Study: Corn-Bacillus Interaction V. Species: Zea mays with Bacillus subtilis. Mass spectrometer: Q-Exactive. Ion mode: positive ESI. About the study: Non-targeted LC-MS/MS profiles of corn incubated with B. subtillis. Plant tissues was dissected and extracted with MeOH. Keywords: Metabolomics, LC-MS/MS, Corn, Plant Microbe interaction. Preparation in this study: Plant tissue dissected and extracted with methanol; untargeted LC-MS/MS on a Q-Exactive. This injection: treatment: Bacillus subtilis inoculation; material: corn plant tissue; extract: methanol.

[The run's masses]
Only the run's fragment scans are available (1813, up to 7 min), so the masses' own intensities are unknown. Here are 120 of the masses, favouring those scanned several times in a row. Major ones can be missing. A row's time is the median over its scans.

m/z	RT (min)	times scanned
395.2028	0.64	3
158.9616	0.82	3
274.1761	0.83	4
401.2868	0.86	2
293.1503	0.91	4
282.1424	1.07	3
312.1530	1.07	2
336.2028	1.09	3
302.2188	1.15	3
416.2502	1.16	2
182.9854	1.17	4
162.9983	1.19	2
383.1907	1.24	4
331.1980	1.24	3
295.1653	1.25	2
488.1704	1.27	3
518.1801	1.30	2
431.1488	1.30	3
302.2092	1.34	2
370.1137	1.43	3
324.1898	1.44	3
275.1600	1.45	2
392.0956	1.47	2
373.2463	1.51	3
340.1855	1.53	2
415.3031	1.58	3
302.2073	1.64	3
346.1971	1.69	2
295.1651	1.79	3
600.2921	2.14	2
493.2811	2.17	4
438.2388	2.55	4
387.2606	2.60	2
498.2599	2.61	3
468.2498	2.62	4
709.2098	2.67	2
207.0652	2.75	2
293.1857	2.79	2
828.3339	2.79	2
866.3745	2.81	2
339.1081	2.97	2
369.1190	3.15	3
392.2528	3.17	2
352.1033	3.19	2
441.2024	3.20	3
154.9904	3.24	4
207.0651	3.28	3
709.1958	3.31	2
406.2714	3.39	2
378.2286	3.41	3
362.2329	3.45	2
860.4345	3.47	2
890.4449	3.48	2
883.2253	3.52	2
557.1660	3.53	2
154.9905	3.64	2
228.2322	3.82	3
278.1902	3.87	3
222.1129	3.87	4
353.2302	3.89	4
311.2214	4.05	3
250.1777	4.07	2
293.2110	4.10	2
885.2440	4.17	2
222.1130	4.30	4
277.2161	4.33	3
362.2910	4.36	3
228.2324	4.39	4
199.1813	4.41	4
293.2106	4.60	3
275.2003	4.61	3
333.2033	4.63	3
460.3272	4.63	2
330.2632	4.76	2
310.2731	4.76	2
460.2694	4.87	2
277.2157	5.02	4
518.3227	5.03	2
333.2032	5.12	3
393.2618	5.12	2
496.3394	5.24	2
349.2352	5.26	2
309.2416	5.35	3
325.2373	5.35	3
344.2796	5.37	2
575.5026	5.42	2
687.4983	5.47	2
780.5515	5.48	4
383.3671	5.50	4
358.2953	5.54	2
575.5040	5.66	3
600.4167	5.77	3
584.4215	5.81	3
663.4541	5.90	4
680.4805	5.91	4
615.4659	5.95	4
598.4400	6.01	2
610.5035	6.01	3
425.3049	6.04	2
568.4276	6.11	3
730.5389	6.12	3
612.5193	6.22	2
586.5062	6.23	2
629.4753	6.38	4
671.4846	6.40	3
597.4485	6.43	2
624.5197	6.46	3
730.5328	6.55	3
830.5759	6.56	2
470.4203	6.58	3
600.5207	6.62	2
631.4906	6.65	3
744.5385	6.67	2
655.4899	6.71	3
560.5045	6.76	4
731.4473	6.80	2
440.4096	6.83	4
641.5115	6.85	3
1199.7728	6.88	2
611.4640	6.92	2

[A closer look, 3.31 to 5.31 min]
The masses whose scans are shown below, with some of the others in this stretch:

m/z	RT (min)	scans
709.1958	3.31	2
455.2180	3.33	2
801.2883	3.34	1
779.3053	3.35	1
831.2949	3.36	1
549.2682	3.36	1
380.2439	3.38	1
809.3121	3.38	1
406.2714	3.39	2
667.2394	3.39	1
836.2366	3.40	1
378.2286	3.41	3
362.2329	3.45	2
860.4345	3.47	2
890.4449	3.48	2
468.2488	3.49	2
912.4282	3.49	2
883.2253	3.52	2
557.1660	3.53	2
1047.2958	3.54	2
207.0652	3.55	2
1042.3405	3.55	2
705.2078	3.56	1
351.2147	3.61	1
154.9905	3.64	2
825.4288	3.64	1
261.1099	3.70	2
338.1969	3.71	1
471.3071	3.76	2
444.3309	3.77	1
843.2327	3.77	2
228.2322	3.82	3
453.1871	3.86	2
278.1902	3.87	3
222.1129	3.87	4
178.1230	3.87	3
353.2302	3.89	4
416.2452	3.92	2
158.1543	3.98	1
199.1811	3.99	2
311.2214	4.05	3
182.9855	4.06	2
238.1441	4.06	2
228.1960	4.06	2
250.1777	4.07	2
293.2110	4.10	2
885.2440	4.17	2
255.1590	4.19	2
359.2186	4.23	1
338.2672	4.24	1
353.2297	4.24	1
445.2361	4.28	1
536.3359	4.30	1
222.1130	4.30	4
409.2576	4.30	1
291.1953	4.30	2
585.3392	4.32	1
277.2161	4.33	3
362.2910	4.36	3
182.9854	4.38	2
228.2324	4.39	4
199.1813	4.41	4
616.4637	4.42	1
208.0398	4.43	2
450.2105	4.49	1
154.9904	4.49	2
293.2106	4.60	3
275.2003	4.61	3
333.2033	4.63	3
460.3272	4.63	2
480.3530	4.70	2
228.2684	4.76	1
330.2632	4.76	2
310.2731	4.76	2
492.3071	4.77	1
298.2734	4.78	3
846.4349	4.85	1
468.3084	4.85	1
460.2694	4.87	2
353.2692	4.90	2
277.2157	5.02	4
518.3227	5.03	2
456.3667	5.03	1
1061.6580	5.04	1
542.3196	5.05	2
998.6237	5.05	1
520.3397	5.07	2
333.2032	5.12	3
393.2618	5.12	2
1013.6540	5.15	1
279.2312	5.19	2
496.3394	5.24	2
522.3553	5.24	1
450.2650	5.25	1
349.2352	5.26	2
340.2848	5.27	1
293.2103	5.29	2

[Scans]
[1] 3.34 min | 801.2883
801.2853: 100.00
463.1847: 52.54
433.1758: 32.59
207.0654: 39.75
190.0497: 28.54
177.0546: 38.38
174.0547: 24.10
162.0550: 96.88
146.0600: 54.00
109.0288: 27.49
By mass alone: 109.0288 C6H5O2+.

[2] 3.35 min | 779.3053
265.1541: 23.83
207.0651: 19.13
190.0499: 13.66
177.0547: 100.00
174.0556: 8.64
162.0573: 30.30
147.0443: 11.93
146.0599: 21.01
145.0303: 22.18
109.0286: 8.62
C40H47N2O14+; most likely C40H46N2O14 as [M+H]+. No structure assigned. A better scan would help confirm this.
Peak assignments:
  109.0286 = C6H5O2+
  146.0599 = C9H8NO+
  147.0443 = C9H7O2+
  174.0556 = C10H8NO2+
  177.0547 = C10H9O3+
  190.0499 = C10H8NO3+
  207.0651 = C11H11O4+
  265.1541 = C14H21N2O3+

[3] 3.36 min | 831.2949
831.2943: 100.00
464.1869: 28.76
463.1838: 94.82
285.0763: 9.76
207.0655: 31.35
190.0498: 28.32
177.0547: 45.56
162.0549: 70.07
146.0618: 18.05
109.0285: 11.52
Best ion formula, uncertain: C41H48N2NaO15+. Another ion of the same compound would help confirm this.
Peak assignments:
  109.0285 = C6H5O2+
  162.0549 = C9H8NO2+
  177.0547 = C10H9O3+
  190.0498 = C10H8NO3+
  207.0655 = C11H11O4+
  285.0763 = C16H13O5+
  831.2943 = C41H48N2NaO15+ precursor

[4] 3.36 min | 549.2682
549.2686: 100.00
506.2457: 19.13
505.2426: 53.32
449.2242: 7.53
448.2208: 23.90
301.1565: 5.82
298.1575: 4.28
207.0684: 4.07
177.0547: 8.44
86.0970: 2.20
C28H38N4NaO6+; most likely C28H38N4O6 as [M+Na]+. No structure assigned. Class: Polypeptides. Another ion of the same compound would help confirm this.
Peak assignments:
  86.0970 = C5H12N+
  177.0547 = C10H9O3+
  549.2686 = C28H38N4NaO6+ precursor

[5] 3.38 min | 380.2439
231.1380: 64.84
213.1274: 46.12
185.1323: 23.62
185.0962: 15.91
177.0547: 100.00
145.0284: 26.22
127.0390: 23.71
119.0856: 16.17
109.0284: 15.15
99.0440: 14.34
Best ion formula, uncertain: C21H34NO5+. A better scan would help confirm this.
Peak assignments:
  99.0440 = C5H7O2+
  109.0284 = C6H5O2+
  119.0856 = C9H11+
  127.0390 = C6H7O3+
  145.0284 = C9H5O2+
  177.0547 = C10H9O3+
  185.0962 = C13H13O+
  185.1323 = C14H17+
  231.1380 = C15H19O2+

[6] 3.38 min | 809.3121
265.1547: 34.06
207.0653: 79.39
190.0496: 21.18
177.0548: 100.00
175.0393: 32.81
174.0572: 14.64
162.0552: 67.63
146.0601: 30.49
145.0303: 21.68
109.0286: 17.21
Best ion formula, uncertain: C41H49N2O15+. A better scan would help confirm this.
Peak assignments:
  109.0286 = C6H5O2+
  146.0601 = C9H8NO+
  162.0552 = C9H8NO2+
  175.0393 = C10H7O3+
  177.0548 = C10H9O3+
  190.0496 = C10H8NO3+
  207.0653 = C11H11O4+
  265.1547 = C14H21N2O3+

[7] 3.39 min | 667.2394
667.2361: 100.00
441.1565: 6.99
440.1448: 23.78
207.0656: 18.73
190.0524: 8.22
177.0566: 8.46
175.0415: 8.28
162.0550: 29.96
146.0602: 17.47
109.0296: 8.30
Best ion formula, uncertain: C33H40NaO13+. A better scan would help confirm this.

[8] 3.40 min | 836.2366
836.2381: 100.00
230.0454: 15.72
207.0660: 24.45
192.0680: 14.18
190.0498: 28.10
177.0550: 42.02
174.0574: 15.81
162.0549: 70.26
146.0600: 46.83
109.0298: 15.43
No confident match or formula.

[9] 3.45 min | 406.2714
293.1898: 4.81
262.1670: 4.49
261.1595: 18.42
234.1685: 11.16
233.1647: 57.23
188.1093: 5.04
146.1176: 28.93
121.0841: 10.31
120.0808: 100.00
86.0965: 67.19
C22H36N3O4+; most likely C22H35N3O4 as [M+H]+. No structure assigned. Class: Polypeptides.
Peak assignments:
  86.0965 = C5H12N+
  120.0808 = C8H10N+
  146.1176 = C7H16NO2+
  233.1647 = C14H21N2O+
  261.1595 = C15H21N2O2+
  293.1898 = C21H25O+

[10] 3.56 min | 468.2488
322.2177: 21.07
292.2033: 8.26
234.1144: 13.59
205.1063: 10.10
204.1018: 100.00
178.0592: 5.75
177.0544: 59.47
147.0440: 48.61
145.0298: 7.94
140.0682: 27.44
Level 3: related to the [M+H]+ ion of Caffeoyl,feruloyl-spermidine, COc1cc(C=CC(=O)NCCCCNCCCNC(=O)C=Cc2ccc(O)c(O)c2)ccc1O, with -O (-15.9949 Da). (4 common, 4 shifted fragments) Formula C26H33N3O5, [M+H]+. Most simply one oxygen fewer (a deoxy form), position undetermined. The formula is firmer than the structure.
Peak assignments:
  147.0440 = C9H7O2+
  177.0544 = C10H9O3+
  204.1018 = C12H14NO2+
  322.2177 = C22H28NO+

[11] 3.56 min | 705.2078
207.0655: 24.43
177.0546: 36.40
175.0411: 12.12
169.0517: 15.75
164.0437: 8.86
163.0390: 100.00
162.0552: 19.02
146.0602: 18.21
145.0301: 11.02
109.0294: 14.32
By mass alone: 109.0294 C6H5O2+.

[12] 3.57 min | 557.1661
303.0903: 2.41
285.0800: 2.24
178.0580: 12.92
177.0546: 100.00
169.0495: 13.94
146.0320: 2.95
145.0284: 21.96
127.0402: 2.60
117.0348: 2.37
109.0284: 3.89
Ion formula C28H29O12+; adduct and structure open.
Peak assignments:
  145.0284 = C9H5O2+
  169.0495 = C8H9O4+
  177.0546 = C10H9O3+

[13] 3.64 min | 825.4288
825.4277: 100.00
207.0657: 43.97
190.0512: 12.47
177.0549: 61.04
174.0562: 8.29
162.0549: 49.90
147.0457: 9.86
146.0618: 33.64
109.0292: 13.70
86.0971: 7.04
By mass alone: 109.0292 C6H5O2+, 86.0971 C5H12N+.

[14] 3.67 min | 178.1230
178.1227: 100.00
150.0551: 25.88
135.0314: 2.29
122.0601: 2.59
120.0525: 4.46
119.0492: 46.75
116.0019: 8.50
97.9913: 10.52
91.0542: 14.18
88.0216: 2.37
Ion formula C11H16NO+; adduct and structure open.
Peak assignments:
  91.0542 = C7H7+
  119.0492 = C8H7O+
  122.0601 = C7H8NO+
  178.1227 = C11H16NO+ precursor

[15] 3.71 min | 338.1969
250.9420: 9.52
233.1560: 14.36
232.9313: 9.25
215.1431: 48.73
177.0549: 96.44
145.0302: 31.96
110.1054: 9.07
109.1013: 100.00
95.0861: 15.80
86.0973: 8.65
Best ion formula, uncertain: C18H28NO5+.
Peak assignments:
  86.0973 = C5H12N+
  95.0861 = C7H11+
  109.1013 = C8H13+
  177.0549 = C10H9O3+
  215.1431 = C15H19O+

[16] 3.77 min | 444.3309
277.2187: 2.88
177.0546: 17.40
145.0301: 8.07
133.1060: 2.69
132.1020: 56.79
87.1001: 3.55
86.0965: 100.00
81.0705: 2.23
Best ion formula, uncertain: C24H46NO6+. Class: Carboxylic acids and derivatives.
Peak assignments:
  86.0965 = C5H12N+
  132.1020 = C6H14NO2+
  177.0546 = C10H9O3+

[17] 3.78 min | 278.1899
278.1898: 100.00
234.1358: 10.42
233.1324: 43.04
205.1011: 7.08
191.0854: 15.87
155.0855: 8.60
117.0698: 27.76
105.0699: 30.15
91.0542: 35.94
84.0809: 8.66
Ion formula C20H24N+; adduct and structure open. Class: Dibenzocycloheptenes.
Peak assignments:
  84.0809 = C5H10N+
  91.0542 = C7H7+
  105.0699 = C8H9+
  117.0698 = C9H9+
  155.0855 = C12H11+
  191.0854 = C15H11+
  205.1011 = C16H13+
  233.1324 = C18H17+
  278.1898 = C20H24N+ precursor

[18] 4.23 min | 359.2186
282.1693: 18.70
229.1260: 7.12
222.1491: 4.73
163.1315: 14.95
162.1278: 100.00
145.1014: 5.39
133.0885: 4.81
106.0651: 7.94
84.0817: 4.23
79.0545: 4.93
Best ion formula, uncertain: C20H32NaO4+. Another ion of the same compound would help confirm this. Some main peaks are unassigned, so the spectrum may be mixed.

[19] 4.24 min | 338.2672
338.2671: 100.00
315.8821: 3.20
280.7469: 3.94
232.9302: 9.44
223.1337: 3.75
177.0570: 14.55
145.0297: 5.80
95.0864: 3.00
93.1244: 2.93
Ion formula C18H37NNaO3+; adduct and structure open. Another ion of the same compound would help confirm this.

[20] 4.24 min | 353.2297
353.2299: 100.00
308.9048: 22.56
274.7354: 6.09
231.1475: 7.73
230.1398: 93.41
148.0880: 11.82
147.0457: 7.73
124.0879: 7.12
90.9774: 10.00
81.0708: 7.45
Best ion formula, uncertain: C18H34NaO5+. This spectrum alone may not be enough to confirm it. Some main peaks are unassigned, so the spectrum may be mixed.

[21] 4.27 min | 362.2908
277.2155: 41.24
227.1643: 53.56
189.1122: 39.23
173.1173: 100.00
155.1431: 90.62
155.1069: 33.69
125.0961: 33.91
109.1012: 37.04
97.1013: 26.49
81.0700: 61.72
Tentatively the lipid FA 19:1;O3 (C19H36O5, [M+NH4]+).
Peak assignments:
  81.0700 = C6H9+
  97.1013 = C7H13+
  109.1012 = C8H13+
  125.0961 = C8H13O+
  155.1069 = C9H15O2+
  155.1431 = C10H19O+
  173.1173 = C9H17O3+
  189.1122 = C9H17O4+
  277.2155 = C18H29O2+

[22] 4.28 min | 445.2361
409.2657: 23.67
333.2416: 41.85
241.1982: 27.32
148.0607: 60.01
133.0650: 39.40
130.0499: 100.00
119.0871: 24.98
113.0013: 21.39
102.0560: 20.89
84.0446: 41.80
Best ion formula, uncertain: C22H38O7P+. A better scan would help confirm this. Some main peaks are unassigned, so the spectrum may be mixed.

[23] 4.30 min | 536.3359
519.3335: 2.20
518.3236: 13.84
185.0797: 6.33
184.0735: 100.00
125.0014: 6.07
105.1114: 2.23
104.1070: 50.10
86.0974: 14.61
Tentatively the lipid LPC 18:2;O (C26H50NO8P, [M+H]+).
Peak assignments:
  86.0974 = C5H12N+
  104.1070 = C5H14NO+
  184.0735 = C5H15NO4P+
  518.3236 = C26H49NO7P+

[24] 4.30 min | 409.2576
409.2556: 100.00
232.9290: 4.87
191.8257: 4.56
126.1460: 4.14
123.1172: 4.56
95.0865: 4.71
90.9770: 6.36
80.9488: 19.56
Best ion formula, uncertain: C23H37O6+. A better scan would help confirm this.

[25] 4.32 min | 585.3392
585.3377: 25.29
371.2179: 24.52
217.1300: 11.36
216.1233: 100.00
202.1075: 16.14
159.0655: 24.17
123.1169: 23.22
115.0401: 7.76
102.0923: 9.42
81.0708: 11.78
Best ion formula, uncertain: C29H49N2O10+.
Peak assignments:
  81.0708 = C6H9+
  102.0923 = C5H12NO+
  123.1169 = C9H15+
  159.0655 = C7H11O4+
  202.1075 = C9H16NO4+
  216.1233 = C10H18NO4+
  371.2179 = C18H31N2O6+
  585.3377 = C29H49N2O10+ precursor

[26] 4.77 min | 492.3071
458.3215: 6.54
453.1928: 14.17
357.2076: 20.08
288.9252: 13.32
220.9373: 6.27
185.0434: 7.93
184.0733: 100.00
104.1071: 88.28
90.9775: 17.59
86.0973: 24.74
Fragments are those of a lysophosphatidylcholine. Mass fits LPC 16:2, C24H46NO7P, as [M+H]+.
Peak assignments:
  86.0973 = C5H12N+
  104.1071 = C5H14NO+
  184.0733 = C5H15NO4P+
  357.2076 = C18H32NO4P+•

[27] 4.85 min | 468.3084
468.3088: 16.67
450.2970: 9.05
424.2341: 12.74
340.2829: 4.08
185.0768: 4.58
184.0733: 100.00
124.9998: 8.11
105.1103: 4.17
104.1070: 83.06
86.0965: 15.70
Lipid: LPC 14:0 (C22H46NO7P, [M+H]+).
Peak assignments:
  86.0965 = C5H12N+
  104.1070 = C5H14NO+
  124.9998 = C2H6O4P+
  184.0733 = C5H15NO4P+
  340.2829 = C20H38NO3+
  450.2970 = C22H45NO6P+
  468.3088 = C22H47NO7P+ precursor

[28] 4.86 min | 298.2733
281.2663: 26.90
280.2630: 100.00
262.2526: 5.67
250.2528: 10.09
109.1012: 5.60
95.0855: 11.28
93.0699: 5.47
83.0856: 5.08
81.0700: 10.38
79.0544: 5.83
Ion formula C18H36NO2+; adduct and structure open.
Peak assignments:
  79.0544 = C6H7+
  81.0700 = C6H9+
  83.0856 = C6H11+
  93.0699 = C7H9+
  95.0855 = C7H11+
  109.1012 = C8H13+
  250.2528 = C17H32N+
  262.2526 = C18H32N+
  280.2630 = C18H34NO+

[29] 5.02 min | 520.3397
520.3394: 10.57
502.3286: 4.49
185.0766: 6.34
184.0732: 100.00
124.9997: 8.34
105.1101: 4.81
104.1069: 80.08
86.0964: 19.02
Level 3: LPC 18:2 | C26H50NO7P | [M+H]+.
Peak assignments:
  86.0964 = C5H12N+
  104.1069 = C5H14NO+
  124.9997 = C2H6O4P+
  184.0732 = C5H15NO4P+
  502.3286 = C26H49NO6P+
  520.3394 = C26H51NO7P+ precursor

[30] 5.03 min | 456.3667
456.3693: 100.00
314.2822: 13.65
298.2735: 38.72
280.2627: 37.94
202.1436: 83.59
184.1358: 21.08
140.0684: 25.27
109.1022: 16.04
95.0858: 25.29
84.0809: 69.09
By mass alone: 109.1022 C8H13+, 95.0858 C7H11+, 84.0809 C5H10N+. Often a marker: 84.0809 (lysine or pipecolate immonium); isomers are possible. Ranked ion formulas (unconfirmed): C26H50NO5+, score 0.41.

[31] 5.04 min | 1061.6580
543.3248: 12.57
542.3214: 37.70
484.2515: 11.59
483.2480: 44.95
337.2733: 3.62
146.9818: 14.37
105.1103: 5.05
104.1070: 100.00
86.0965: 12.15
Comes out with scan 29, and the two masses fit one molecule, C26H50NO7P, as [M+H]+ there and [2M+Na]+ here. That would make the ion C52H100N2NaO14P2+.
Peak assignments:
  86.0965 = C5H12N+
  104.1070 = C5H14NO+
  146.9818 = C2H5NaO4P+

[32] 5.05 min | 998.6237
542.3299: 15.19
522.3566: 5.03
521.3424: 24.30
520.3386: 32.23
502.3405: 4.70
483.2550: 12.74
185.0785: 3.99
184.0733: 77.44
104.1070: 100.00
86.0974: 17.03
By mass alone: 104.1070 C5H14NO+, 86.0974 C5H12N+. Often a marker: 104.1070 (choline); isomers are possible.

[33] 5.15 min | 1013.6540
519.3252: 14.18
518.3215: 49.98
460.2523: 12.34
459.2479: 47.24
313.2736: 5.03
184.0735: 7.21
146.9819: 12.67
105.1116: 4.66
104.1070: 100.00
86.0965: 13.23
Ion formula C48H100N2NaO14P2+; adduct and structure open.
Peak assignments:
  86.0965 = C5H12N+
  104.1070 = C5H14NO+
  146.9819 = C2H5NaO4P+

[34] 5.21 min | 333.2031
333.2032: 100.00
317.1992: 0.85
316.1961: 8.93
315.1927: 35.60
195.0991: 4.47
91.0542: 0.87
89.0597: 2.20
C18H30NaO4+; most likely C18H30O4 as [M+Na]+. No structure assigned.
Peak assignments:
  195.0991 = C9H16NaO3+
  315.1927 = C18H28NaO3+
  333.2032 = C18H30NaO4+ precursor

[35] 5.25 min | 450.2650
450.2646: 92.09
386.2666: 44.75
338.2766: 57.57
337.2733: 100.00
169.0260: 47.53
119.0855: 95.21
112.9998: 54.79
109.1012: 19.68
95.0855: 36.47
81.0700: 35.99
C23H41NNaO4S+; most likely C23H41NO4S as [M+Na]+. No structure assigned. Class: Carboxylic acids and derivatives. Another ion of the same compound would help confirm this.
Peak assignments:
  81.0700 = C6H9+
  95.0855 = C7H11+
  109.1012 = C8H13+
  119.0855 = C9H11+
  386.2666 = C22H37NNaO3+
  450.2646 = C23H41NNaO4S+ precursor

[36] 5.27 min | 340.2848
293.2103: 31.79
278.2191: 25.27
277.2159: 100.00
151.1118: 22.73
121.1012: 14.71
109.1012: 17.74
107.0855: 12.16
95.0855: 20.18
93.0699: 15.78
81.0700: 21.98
Ion formula C20H38NO3+; adduct and structure open.
Peak assignments:
  81.0700 = C6H9+
  93.0699 = C7H9+
  95.0855 = C7H11+
  107.0855 = C8H11+
  109.1012 = C8H13+
  121.1012 = C9H13+
  151.1118 = C10H15O+
  277.2159 = C18H29O2+

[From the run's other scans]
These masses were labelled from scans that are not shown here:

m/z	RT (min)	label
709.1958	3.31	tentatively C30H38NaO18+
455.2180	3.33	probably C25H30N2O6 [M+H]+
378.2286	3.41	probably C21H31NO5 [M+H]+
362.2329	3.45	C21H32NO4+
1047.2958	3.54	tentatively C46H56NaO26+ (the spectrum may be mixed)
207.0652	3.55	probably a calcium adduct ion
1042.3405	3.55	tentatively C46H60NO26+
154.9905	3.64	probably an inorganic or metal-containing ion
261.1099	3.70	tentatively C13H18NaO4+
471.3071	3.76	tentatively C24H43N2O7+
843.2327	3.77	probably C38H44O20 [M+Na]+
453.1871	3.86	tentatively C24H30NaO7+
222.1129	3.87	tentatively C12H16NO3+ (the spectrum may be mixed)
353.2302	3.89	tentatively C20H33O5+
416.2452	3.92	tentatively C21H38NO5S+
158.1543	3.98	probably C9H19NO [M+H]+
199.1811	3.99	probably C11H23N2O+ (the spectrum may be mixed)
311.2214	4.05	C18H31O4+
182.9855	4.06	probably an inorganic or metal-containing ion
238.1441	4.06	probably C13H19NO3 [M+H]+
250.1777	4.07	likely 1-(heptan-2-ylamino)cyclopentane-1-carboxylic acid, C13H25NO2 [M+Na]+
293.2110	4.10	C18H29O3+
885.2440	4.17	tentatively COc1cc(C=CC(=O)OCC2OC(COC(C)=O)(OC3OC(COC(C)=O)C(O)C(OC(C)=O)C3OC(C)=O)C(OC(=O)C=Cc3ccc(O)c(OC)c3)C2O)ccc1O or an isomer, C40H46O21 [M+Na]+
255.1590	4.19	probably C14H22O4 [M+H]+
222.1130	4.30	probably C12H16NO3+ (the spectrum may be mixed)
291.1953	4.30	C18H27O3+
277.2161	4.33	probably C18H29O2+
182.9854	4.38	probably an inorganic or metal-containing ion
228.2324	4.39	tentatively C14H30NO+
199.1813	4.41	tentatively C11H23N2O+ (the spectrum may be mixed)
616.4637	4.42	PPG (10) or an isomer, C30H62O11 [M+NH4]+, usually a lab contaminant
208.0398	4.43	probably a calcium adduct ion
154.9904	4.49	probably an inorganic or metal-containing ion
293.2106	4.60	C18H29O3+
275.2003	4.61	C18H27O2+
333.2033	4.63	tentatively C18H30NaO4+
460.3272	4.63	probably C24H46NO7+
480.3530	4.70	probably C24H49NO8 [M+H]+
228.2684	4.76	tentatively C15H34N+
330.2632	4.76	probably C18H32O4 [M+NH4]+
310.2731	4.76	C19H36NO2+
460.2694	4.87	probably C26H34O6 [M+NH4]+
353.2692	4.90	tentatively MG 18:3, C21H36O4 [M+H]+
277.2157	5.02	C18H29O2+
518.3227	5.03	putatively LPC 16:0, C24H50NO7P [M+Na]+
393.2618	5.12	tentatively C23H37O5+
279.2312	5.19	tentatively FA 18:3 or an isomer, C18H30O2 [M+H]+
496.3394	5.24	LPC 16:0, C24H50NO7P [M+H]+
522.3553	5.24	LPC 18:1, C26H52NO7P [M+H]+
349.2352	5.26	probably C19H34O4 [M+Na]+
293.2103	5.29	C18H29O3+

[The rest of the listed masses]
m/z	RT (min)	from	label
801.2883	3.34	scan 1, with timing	probably [M+Na]+ of the molecule that gives 779.3053 (C40H46N2O14)
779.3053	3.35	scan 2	probably C40H46N2O14 [M+H]+
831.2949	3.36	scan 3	tentatively C41H48N2NaO15+
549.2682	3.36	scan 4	probably C28H38N4O6 [M+Na]+
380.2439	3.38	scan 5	tentatively C21H34NO5+
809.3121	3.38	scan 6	tentatively C41H49N2O15+
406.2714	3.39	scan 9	probably C22H35N3O4 [M+H]+
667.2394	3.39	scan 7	tentatively C33H40NaO13+
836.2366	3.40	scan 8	unlabelled
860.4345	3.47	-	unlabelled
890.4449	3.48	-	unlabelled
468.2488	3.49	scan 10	probably C26H33N3O5 [M+H]+
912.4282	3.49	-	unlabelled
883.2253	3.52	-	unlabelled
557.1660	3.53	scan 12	C28H29O12+
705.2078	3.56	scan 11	unlabelled
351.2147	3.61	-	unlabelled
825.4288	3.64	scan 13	unlabelled
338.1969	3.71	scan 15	tentatively C18H28NO5+
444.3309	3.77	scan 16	tentatively C24H46NO6+
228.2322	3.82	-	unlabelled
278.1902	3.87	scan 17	C20H24N+
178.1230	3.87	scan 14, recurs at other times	C11H16NO+ (perhaps background, or a peak's tail)
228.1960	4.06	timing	probably [M+H]+ of the molecule that gives 250.1777 (C13H25NO2)
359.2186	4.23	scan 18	tentatively C20H32NaO4+ (the spectrum may be mixed)
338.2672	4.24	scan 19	probably C18H37NNaO3+
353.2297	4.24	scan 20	tentatively C18H34NaO5+ (the spectrum may be mixed)
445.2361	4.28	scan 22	tentatively C22H38O7P+ (the spectrum may be mixed)
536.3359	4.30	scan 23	tentatively LPC 18:2;O, C26H50NO8P [M+H]+
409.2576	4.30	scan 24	tentatively C23H37O6+
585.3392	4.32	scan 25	tentatively C29H49N2O10+
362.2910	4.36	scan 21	tentatively FA 19:1;O3, C19H36O5 [M+NH4]+
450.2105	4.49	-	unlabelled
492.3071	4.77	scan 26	LPC 16:2, C24H46NO7P [M+H]+
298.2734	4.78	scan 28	C18H36NO2+
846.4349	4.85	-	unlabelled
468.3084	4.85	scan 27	LPC 14:0, C22H46NO7P [M+H]+
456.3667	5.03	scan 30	unlabelled
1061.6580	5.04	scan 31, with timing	probably [2M+Na]+ of the molecule that gives 520.3397 (LPC 18:2)
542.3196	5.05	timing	probably [M+Na]+ of the molecule that gives 520.3397 (LPC 18:2)
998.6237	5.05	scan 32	unlabelled
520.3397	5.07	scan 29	LPC 18:2, C26H50NO7P [M+H]+
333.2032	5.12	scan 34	probably C18H30O4 [M+Na]+
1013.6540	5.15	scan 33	C48H100N2NaO14P2+
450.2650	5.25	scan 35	probably C23H41NO4S [M+Na]+
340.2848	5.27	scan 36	C20H38NO3+

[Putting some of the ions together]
- At 3.35 min, 2 masses probably come from one molecule, C40H46N2O14: 779.3053 [M+H]+ and 801.2883 [M+Na]+.
- At 4.07 min, 2 masses probably come from one molecule, likely 1-(heptan-2-ylamino)cyclopentane-1-carboxylic acid (C13H25NO2): 250.1777 [M+Na]+ and 228.1960 [M+H]+.
- At 5.07 min, 3 masses probably come from one molecule, LPC 18:2 (C26H50NO7P): 520.3397 [M+H]+, 542.3196 [M+Na]+ and 1061.6580 [2M+Na]+.